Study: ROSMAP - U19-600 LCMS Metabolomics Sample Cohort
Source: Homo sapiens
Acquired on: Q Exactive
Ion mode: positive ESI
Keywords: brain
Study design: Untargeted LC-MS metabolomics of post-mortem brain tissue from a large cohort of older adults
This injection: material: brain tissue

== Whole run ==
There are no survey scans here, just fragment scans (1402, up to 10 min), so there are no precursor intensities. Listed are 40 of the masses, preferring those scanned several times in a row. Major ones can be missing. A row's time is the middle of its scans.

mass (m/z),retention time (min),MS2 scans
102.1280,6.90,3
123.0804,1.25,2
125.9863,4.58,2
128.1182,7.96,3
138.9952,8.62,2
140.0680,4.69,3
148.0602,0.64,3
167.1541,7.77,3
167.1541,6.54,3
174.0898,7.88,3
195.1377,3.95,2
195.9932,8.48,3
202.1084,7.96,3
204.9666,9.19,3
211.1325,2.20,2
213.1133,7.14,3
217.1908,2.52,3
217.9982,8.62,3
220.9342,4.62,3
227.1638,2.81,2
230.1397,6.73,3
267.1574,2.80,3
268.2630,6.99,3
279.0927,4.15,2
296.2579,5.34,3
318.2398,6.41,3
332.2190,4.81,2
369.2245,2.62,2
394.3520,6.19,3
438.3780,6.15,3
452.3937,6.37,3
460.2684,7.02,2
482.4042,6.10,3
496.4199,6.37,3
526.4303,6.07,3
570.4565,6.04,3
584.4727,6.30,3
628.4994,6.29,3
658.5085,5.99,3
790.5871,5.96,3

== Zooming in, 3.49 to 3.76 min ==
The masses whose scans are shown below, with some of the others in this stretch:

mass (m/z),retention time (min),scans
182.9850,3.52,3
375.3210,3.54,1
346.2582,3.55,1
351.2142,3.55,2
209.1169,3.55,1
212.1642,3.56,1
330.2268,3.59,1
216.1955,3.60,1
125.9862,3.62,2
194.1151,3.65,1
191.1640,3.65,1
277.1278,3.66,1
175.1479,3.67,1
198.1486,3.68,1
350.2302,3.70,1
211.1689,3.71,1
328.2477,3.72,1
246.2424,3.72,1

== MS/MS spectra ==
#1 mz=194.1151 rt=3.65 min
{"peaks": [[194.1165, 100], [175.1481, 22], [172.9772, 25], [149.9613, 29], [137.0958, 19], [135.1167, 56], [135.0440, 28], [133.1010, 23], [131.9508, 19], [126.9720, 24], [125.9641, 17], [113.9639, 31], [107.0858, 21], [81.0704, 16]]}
Low-mass fragments fit 81.0704 C6H9+. No confident formula. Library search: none.

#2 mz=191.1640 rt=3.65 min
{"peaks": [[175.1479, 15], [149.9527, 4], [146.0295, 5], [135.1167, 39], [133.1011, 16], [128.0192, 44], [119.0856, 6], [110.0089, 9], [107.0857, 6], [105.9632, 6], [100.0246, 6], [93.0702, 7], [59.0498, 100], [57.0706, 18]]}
Ion C10H23O3+, likely [M+H]+ of C10H22O3; structure open. Confidence 0.86. Class: Organooxygen compounds.
Possible structures for C10H22O3 [M+H]+ (probability):
  1-(1-butoxypropan-2-yloxy)propan-2-ol, CCCCOCC(C)OCC(C)O (17%)
  none of these (83%)
Peak assignments:
  57.0706 C4H9+
  59.0498 C3H7O+
  93.0702 C7H9+
  107.0857 C8H11+

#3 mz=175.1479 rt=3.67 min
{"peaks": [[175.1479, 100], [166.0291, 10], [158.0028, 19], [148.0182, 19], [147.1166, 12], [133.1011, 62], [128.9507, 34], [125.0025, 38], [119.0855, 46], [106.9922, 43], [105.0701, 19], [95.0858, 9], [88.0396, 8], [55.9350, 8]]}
The ion is C13H19+. A better scan would help confirm this.

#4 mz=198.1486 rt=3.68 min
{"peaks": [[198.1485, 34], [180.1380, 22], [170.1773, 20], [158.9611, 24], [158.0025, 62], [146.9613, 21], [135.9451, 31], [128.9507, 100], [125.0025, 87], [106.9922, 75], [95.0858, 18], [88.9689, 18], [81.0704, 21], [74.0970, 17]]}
The ion is C11H20NO2+. A better scan would help confirm this. Much of the strong signal is not assigned to this ion.

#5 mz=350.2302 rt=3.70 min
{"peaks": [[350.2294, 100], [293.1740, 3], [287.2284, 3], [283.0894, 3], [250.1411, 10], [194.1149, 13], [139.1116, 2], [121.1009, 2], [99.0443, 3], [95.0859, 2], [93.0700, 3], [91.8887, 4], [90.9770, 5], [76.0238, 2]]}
Tentative composition C18H33NNaO4+. A better scan would help confirm this. Confidence 0.83.
Peak assignments:
  93.0700 C7H9+
  95.0859 C7H11+
  99.0443 C5H7O2+
  121.1009 C9H13+
  139.1116 C9H15O+
  194.1149 C9H17NNaO2+
  250.1411 C12H21NNaO3+
  350.2294 precursor

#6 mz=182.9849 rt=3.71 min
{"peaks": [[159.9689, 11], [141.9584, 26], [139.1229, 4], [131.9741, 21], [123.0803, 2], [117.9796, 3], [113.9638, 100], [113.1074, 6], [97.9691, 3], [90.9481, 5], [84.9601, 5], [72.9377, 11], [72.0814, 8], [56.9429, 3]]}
Likely inorganic or metal-containing ion. Confidence 0.80.

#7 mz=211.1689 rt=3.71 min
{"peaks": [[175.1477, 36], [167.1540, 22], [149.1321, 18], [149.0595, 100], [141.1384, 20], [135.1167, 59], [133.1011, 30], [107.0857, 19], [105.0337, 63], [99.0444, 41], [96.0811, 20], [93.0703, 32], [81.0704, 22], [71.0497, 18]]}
Ion C13H23O2+, likely [M+H]+ of C13H22O2; structure open. Confidence 0.94.
Peak assignments:
  71.0497 C4H7O+
  81.0704 C6H9+
  93.0703 C7H9+
  99.0444 C5H7O2+
  107.0857 C8H11+
  133.1011 C10H13+
  135.1167 C10H15+ (loss of C3H8O2)
  149.1321 C11H17+ (loss of C2H6O2)
  175.1477 C13H19+ (loss of 2 H2O)

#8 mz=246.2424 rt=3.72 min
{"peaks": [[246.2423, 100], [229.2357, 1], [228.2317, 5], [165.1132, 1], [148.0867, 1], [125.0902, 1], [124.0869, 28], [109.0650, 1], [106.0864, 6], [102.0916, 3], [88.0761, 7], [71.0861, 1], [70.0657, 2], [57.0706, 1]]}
The ion is C14H32NO2+.

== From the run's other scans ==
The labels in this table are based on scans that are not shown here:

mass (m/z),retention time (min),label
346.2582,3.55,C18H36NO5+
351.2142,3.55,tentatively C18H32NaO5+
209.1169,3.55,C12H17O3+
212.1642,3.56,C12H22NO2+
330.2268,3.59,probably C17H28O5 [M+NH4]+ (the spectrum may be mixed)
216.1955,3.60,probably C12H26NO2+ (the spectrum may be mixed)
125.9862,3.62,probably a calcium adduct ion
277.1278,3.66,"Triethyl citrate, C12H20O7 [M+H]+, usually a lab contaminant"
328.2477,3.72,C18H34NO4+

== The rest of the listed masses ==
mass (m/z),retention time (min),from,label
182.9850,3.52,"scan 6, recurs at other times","probably an inorganic or metal-containing ion (perhaps background, or a peak's tail)"
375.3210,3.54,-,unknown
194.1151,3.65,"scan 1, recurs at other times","unknown (perhaps background, or a peak's tail)"
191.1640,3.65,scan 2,probably C10H22O3 [M+H]+
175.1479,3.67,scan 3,probably C13H19+
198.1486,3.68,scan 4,probably C11H20NO2+ (the spectrum may be mixed)
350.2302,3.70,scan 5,tentatively C18H33NNaO4+
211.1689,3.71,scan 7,probably C13H22O2 [M+H]+
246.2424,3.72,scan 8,probably C14H32NO2+